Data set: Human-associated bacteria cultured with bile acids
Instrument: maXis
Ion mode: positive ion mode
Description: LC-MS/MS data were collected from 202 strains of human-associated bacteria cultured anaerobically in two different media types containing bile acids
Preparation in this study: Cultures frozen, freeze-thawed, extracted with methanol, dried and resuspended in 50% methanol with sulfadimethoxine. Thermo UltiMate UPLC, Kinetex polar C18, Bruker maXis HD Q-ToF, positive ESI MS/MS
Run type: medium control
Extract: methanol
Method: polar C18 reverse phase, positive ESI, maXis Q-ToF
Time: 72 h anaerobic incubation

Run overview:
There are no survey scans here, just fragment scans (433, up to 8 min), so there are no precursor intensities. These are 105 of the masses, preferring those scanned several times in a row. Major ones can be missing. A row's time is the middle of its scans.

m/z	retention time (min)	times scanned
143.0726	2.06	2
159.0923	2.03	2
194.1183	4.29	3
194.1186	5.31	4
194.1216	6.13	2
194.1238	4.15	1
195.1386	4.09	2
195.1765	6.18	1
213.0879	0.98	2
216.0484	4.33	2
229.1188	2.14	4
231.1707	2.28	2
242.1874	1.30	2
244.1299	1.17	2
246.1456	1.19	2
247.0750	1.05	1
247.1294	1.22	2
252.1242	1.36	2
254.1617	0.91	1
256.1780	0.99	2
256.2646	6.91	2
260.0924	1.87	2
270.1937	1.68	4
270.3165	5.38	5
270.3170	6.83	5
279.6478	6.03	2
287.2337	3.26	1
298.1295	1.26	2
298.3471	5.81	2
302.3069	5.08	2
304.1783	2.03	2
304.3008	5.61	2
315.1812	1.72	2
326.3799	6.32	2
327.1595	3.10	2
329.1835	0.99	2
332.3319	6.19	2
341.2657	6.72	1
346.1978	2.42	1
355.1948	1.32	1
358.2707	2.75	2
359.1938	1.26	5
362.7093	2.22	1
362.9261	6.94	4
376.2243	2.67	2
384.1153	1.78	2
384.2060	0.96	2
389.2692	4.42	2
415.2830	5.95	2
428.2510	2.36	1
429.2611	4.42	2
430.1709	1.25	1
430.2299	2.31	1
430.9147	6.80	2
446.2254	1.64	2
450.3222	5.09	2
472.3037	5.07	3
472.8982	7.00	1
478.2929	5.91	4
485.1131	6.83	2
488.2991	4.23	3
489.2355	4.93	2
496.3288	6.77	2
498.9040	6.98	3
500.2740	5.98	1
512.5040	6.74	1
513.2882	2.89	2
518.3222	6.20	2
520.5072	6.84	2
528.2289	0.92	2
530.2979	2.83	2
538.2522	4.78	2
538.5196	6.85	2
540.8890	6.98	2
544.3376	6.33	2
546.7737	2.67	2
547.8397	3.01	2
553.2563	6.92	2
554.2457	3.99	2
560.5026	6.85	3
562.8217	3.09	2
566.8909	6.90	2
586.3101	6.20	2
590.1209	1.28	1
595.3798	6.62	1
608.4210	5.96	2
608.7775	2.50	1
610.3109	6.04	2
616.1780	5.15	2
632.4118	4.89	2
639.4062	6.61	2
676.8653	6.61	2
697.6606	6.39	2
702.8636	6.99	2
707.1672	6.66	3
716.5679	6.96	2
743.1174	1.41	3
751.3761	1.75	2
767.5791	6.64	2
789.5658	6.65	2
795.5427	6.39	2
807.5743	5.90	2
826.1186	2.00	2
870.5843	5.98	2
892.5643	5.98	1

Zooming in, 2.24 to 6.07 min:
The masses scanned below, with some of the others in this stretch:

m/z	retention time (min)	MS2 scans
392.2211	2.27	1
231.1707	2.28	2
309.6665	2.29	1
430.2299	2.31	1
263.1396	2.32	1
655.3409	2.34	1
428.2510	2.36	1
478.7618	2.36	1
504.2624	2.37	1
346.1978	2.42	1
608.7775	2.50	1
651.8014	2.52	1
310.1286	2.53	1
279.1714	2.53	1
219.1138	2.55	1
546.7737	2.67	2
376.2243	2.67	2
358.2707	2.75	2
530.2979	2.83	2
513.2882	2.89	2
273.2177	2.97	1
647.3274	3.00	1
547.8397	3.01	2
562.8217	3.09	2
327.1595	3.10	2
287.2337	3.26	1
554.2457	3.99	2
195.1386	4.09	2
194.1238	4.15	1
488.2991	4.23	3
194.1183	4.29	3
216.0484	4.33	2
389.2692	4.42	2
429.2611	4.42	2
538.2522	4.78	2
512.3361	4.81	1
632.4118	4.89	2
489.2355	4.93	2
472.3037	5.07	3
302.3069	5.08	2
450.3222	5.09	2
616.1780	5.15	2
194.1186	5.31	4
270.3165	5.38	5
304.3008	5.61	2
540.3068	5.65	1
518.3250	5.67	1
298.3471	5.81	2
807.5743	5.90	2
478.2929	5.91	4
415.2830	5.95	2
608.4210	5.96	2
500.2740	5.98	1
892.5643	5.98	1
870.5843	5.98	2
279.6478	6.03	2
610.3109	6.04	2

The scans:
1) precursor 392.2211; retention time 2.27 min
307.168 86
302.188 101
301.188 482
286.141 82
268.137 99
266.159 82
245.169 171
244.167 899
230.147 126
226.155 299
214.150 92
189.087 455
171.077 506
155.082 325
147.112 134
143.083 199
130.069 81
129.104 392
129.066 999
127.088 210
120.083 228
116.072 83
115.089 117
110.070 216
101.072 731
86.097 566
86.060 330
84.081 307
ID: Small ions: 171.077 C7H11N2O3+, 129.104 C6H13N2O+, 129.066 C5H9N2O2+, 127.088 C6H11N2O+, 116.072 C5H10NO2+, 101.072 C4H9N2O+, 86.097 C5H12N+, 86.060 C4H8NO+, 84.081 C5H10N+. Commonly read as 86.097 (leucine or isoleucine immonium), 84.081 (lysine or pipecolate immonium), though other structures fit. Candidate ion formulas, none certain: C17H34N3O5S+ 0.10. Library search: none.

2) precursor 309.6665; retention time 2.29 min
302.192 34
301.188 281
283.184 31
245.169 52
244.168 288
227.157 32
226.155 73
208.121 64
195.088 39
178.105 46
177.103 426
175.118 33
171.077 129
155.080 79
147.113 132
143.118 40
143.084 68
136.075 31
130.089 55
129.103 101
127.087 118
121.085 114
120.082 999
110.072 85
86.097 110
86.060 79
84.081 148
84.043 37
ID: Small ions: 86.097 C5H12N+, 86.060 C4H8NO+, 84.081 C5H10N+. Formula: undetermined. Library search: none.

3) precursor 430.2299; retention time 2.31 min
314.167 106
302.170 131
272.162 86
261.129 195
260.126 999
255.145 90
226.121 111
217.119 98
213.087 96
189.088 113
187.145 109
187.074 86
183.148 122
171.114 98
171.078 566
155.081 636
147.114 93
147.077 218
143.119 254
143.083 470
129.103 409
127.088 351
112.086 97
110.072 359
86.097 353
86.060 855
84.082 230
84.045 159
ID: Tentative composition C18H32N5O7+.
Peak assignments: 314.167 C9H24N5O7+ (loss of C9H8); 302.170 C8H24N5O7+ (loss of C10H8); 272.162 C12H22N3O4+ (loss of C6H10N2O3); 260.126 C10H18N3O5+ (loss of C8H14N2O2); 255.145 C10H23O7+ (loss of C8H9N5); 226.121 C10H16N3O3+; 217.119 C9H17N2O4+; 189.088 C7H13N2O4+; 187.145 C9H19N2O2+; 187.074 C7H11N2O4+; 171.114 C8H15N2O2+; 171.078 C7H11N2O3+; 155.081 C5H9N5O+•; 147.114 C6H15N2O2+; 147.077 C5H11N2O3+; 143.119 C7H15N2O+; 143.083 C6H11N2O2+; 129.103 C6H13N2O+; 127.088 C6H11N2O+; 110.072 C5H8N3+; 86.097 C5H12N+; 86.060 C4H8NO+; 84.082 C5H10N+; 84.045 C4H6NO+

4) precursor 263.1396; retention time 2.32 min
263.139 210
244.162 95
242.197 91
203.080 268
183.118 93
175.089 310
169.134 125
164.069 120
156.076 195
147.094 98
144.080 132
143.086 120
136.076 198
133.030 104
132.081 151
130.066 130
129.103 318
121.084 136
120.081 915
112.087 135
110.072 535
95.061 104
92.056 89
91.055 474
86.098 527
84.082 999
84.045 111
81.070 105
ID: Tentative composition C14H19N2O3+. This scan alone may not settle the call.
Peak assignments: 263.139 precursor; 143.086 C11H11+ (loss of C3H8N2O3); 136.076 C8H10NO+ (loss of C6H9NO2); 133.030 C8H5O2+ (loss of C6H14N2O); 132.081 C9H10N+ (loss of C5H9NO3); 130.066 C9H8N+ (loss of C5H11NO3); 129.103 C6H13N2O+ (loss of C8H6O2); 120.081 C8H10N+ (loss of C6H9NO3); 95.061 C5H7N2+ (loss of C9H12O3); 91.055 C7H7+ (loss of C7H12N2O3); 86.098 C5H12N+ (loss of C9H7NO3); 84.082 C5H10N+ (loss of C9H9NO3); 84.045 C4H6NO+ (loss of C10H13NO2); 81.070 C6H9+ (loss of C8H10N2O3)

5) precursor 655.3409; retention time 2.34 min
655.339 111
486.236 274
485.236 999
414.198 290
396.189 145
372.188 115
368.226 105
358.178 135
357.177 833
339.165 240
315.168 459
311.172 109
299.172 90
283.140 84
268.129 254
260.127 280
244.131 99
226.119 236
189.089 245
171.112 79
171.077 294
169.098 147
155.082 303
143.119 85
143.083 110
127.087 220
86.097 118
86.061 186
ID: Tentative composition C28H47N8O10+.
Peak assignments: 655.339 precursor; 414.198 C12H28N7O9+; 283.140 C11H23O8+; 226.119 C10H16N3O3+; 171.077 C7H11N2O3+; 169.098 C8H13N2O2+; 155.082 C7H11N2O2+; 143.119 C7H15N2O+; 143.083 C6H11N2O2+; 127.087 C6H11N2O+; 86.097 C5H12N+; 86.061 C4H8NO+

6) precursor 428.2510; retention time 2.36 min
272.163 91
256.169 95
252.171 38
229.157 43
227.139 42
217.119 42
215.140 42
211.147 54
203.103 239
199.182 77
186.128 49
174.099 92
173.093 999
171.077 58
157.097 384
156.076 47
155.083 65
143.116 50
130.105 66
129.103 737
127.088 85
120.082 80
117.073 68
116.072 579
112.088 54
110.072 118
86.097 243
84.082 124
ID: Likely formula C19H33N5O6 ([M+H]+, ion C19H34N5O6+).
Peak assignments: 272.163 C12H22N3O4+ (loss of C7H12N2O2); 229.157 C11H21N2O3+ (loss of C8H13N3O3); 215.140 C10H19N2O3+; 199.182 C11H23N2O+; 186.128 C13H16N+; 173.093 C7H13N2O3+; 171.077 C7H11N2O3+; 155.083 C7H11N2O2+; 129.103 C6H13N2O+; 120.082 C8H10N+; 116.072 C5H10NO2+; 112.088 C5H10N3+; 110.072 C5H8N3+; 86.097 C5H12N+; 84.082 C5H10N+
Possible structures for C19H33N5O6 [M+H]+ (probability): CC(C)C(NC(=O)CN)C(=O)NC(C(=O)NCC(=O)N1CCCC1C(=O)O)C(C)C (in silico), p=0.10; not listed, p=0.90

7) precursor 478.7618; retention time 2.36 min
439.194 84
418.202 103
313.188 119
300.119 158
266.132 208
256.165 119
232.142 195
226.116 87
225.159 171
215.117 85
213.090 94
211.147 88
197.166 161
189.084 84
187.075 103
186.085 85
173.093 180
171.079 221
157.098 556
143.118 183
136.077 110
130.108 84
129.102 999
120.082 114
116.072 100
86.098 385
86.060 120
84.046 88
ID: Small ions: 173.093 C7H13N2O3+, 136.077 C8H10NO+, 120.082 C8H10N+, 116.072 C5H10NO2+, 86.060 C4H8NO+. Formula: undetermined. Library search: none.

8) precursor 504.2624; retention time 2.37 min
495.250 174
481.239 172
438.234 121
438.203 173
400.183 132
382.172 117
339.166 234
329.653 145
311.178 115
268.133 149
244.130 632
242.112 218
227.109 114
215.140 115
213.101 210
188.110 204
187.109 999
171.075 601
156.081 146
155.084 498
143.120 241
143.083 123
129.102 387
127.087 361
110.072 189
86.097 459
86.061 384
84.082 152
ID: Small ions: 156.081 C11H10N+, 143.120 C7H15N2O+, 86.097 C5H12N+, 86.061 C4H8NO+, 84.082 C5H10N+. Commonly read as 86.097 (leucine or isoleucine immonium), 84.082 (lysine or pipecolate immonium), though other structures fit. Formula: undetermined. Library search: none.

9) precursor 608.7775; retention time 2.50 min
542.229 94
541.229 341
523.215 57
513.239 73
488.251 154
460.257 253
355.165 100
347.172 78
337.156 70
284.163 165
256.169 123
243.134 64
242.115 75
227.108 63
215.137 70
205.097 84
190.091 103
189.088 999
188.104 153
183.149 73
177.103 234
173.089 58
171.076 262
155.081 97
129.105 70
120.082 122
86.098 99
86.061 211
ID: Small ions: 120.082 C8H10N+, 86.061 C4H8NO+. Formula: undetermined. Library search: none.

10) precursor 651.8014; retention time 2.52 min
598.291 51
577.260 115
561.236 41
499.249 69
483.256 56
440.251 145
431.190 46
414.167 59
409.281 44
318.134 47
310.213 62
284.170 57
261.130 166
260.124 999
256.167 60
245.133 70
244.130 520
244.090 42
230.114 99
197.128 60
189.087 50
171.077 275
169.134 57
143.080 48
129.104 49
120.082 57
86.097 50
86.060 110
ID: Small ions: 171.077 C7H11N2O3+, 120.082 C8H10N+, 86.060 C4H8NO+. Formula: undetermined. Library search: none.

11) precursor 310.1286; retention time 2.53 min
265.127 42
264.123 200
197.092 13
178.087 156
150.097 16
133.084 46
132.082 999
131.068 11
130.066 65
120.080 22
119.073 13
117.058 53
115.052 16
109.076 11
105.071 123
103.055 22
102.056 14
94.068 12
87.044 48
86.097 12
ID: Likely formula C15H19NO6 ([M+H]+, ion C15H20NO6+). Class: Carboxylic acids and derivatives. This scan alone may not settle the call.
Peak assignments: 264.123 C14H18NO4+ (loss of CH2O2); 178.087 C10H12NO2+ (loss of C5H8O4); 132.082 C9H10N+ (loss of C6H10O6); 130.066 C9H8N+ (loss of C6H12O6); 105.071 C8H9+; 87.044 C4H7O2+

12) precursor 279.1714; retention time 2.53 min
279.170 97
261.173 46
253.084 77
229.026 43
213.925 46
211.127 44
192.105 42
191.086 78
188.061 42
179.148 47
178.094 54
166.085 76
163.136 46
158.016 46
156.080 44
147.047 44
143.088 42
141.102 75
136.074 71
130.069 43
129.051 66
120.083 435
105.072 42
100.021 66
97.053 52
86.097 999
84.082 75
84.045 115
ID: [M+H]+ of C15H22N2O3; a weak lead is H-Ile-Phe, CCC(C)C(N)C(=O)NC(Cc1ccccc1)C(=O)O or something close to it. Class: Carboxylic acids and derivatives.
Peak assignments: 279.170 precursor; 86.097 C5H12N+ (loss of C10H11NO3); 84.082 C5H10N+ (loss of C10H13NO3); 84.045 C4H6NO+ (loss of C11H17NO2)

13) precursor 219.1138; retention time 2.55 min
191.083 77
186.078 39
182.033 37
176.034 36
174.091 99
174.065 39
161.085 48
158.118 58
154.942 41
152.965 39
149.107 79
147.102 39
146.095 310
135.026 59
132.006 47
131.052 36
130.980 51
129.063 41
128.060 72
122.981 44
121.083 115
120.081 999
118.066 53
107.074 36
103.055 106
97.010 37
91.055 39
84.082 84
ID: Likely formula C12H14N2O2 ([M+H]+, ion C12H15N2O2+). Class: Carboxylic acids and derivatives. This scan alone may not settle the call.
Peak assignments: 191.083 C10H11N2O2+ (loss of C2H4); 149.107 C9H13N2+ (loss of C3H2O2); 120.081 C8H10N+ (loss of C4H5NO2); 118.066 C8H8N+ (loss of C4H7NO2); 103.055 C8H7+ (loss of C4H8N2O2); 84.082 C5H10N+ (loss of C7H5NO2)
Possible structures for C12H14N2O2 [M+H]+ (probability): Cyclo(L-Phe-Ala), CC1NC(=O)C(Cc2ccccc2)NC1=O, p=0.47; not listed, p=0.53

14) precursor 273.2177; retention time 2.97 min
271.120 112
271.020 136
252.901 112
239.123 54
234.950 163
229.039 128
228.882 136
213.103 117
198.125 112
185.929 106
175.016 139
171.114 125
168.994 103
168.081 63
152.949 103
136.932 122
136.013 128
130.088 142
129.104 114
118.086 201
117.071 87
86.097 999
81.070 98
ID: Tentative composition C14H29N2O3+. Some main peaks are unassigned, so the spectrum may be mixed.

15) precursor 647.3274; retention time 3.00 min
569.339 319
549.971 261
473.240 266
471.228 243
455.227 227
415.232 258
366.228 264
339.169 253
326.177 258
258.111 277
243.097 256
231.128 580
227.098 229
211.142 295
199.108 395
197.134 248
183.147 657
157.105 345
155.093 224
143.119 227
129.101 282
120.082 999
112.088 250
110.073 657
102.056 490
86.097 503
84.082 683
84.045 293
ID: Small ions: 155.093 C6H11N4O+, 143.119 C7H15N2O+, 120.082 C8H10N+, 102.056 C4H8NO2+, 86.097 C5H12N+, 84.082 C5H10N+, 84.045 C4H6NO+. Commonly read as 120.082 (phenylalanine immonium), 86.097 (leucine or isoleucine immonium), 84.082 (lysine or pipecolate immonium), though other structures fit. Formula: undetermined. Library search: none.

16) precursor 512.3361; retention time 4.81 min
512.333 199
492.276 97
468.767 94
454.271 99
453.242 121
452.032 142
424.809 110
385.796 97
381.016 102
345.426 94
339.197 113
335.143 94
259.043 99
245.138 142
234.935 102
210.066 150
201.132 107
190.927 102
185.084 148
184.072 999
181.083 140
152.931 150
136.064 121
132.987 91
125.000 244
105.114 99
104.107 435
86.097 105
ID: Tentative composition C24H51NO8P+. This scan alone may not settle the call.

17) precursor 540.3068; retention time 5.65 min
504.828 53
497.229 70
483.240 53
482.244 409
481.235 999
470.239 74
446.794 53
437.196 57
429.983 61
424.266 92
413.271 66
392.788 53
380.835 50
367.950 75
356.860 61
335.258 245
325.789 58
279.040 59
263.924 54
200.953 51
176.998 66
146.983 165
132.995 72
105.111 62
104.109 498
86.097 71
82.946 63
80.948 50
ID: A weak lead: LPC 18:3, C26H48NO7P, [M+Na]+.
Peak assignments: 482.244 C23H40NaO7P+•; 481.235 C23H39NaO7P+ (loss of C3H9N); 424.266 C23H39NO4P+; 146.983 C2H5NaO4P+; 86.097 C5H12N+

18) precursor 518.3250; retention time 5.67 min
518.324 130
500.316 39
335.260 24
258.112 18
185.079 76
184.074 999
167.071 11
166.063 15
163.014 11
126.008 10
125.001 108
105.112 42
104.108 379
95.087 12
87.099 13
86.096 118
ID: Appears at about the same time as scan 17, and the two masses fit one molecule, C26H48NO7P, as [M+Na]+ there and [M+H]+ here. LPC 18:3, C26H48NO7P, [M+H]+; lysophosphatidylcholine by its class-specific fragments.
Peak assignments: 518.324 precursor; 184.074 C5H15NO4P+; 125.001 C2H6O4P+; 104.108 C5H14NO+; 86.096 C5H12N+

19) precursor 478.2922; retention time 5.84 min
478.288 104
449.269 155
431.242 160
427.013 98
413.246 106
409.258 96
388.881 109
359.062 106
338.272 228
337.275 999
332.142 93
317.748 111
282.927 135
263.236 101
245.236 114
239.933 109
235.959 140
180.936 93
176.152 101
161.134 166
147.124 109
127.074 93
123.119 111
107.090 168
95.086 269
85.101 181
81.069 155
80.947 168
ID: Level 3: LPE 18:2 | C23H44NO7P | [M+H]+.
Peak assignments: 449.269 C22H42O7P+ (loss of CH3N); 413.246 C22H38O5P+; 338.272 C20H36NO3+ (loss of C3H9O4P); 337.275 C21H37O3+ (loss of C2H8NO4P); 161.134 C12H17+; 123.119 C9H15+; 95.086 C7H11+; 85.101 C6H13+

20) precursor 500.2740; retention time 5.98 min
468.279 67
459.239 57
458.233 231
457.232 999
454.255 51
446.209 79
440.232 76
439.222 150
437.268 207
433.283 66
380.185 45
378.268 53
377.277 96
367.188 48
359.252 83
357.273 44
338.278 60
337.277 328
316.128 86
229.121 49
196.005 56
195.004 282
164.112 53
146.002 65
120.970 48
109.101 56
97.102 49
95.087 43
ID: Elutes with scan 19, and the two masses fit one molecule, C23H44NO7P, as [M+H]+ there and [M+Na]+ here. That would make the ion C23H44NNaO7P+.
Peak assignments: 458.233 C20H38NNaO7P+ (loss of C3H6); 439.222 C21H37NaO6P+ (loss of C2H7NO); 337.277 C21H37O3+ (loss of C2H7NNaO4P); 195.004 C3H9NaO6P+; 120.970 C2H2O4P+; 109.101 C8H13+; 97.102 C7H13+; 95.087 C7H11+

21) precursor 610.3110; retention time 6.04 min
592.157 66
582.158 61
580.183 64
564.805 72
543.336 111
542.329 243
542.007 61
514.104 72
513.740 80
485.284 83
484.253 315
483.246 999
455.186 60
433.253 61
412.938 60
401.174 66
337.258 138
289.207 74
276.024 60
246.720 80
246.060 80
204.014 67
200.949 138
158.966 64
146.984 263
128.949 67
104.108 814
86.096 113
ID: Small ions: 104.108 C5H14NO+, 86.096 C5H12N+. Commonly read as 104.108 (choline), though other structures fit. Formula: undetermined. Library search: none.

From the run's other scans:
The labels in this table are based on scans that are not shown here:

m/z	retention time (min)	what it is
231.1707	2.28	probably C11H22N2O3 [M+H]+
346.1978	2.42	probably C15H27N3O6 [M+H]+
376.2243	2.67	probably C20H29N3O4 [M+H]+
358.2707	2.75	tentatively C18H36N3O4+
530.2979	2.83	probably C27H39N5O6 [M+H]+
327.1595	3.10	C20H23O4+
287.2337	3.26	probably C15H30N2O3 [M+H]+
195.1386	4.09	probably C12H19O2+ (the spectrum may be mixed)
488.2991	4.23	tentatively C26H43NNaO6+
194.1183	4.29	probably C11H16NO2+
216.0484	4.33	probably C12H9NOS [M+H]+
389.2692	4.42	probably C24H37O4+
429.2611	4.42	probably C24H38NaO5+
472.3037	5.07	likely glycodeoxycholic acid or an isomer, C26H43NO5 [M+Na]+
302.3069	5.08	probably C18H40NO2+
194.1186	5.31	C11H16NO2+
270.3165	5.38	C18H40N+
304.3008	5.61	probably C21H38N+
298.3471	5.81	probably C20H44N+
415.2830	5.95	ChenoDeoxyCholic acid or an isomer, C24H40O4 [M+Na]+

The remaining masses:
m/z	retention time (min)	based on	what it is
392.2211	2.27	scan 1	unlabelled
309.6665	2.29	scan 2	unlabelled
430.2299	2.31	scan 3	tentatively C18H32N5O7+
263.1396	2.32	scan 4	tentatively C14H19N2O3+
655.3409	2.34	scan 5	tentatively C28H47N8O10+
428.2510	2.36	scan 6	probably C19H33N5O6 [M+H]+
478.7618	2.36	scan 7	unlabelled
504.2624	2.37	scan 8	unlabelled
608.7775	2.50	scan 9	unlabelled
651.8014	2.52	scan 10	unlabelled
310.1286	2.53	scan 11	probably C15H19NO6 [M+H]+
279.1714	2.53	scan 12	tentatively H-Ile-Phe or an isomer, C15H22N2O3 [M+H]+
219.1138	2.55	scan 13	probably C12H14N2O2 [M+H]+
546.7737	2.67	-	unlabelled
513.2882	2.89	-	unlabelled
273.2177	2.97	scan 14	tentatively C14H29N2O3+ (the spectrum may be mixed)
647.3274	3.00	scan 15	unlabelled
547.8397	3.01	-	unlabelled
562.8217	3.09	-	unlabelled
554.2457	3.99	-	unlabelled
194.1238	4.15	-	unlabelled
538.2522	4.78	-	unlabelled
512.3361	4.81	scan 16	tentatively C24H51NO8P+
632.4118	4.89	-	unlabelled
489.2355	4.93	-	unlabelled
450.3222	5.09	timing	probably [M+H]+ of the molecule that gives 472.3037 (likely glycodeoxycholic acid or an isomer)
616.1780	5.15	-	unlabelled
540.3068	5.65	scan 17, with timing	probably [M+Na]+ of the molecule that gives 518.3250 (LPC 18:3)
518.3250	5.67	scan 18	LPC 18:3, C26H48NO7P [M+H]+
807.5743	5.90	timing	probably [2M+Na]+ of the molecule that gives 415.2830 (ChenoDeoxyCholic acid or an isomer)
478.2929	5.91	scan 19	LPE 18:2, C23H44NO7P [M+H]+
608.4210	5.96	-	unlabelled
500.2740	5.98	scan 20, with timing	probably [M+Na]+ of the molecule that gives 478.2929 (LPE 18:2)
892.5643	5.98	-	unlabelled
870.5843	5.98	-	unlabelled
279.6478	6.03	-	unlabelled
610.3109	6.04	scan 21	unlabelled

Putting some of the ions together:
- At 5.07 min, 2 masses probably come from one molecule, likely glycodeoxycholic acid or an isomer (C26H43NO5): 472.3037 [M+Na]+ and 450.3222 [M+H]+.
- At 5.67 min, 2 masses probably come from one molecule, LPC 18:3 (C26H48NO7P): 518.3250 [M+H]+ and 540.3068 [M+Na]+.
- At 5.91 min, 2 masses probably come from one molecule, LPE 18:2 (C23H44NO7P): 478.2929 [M+H]+ and 500.2740 [M+Na]+.
- At 5.95 min, 2 masses probably come from one molecule, ChenoDeoxyCholic acid or an isomer (C24H40O4): 415.2830 [M+Na]+ and 807.5743 [2M+Na]+.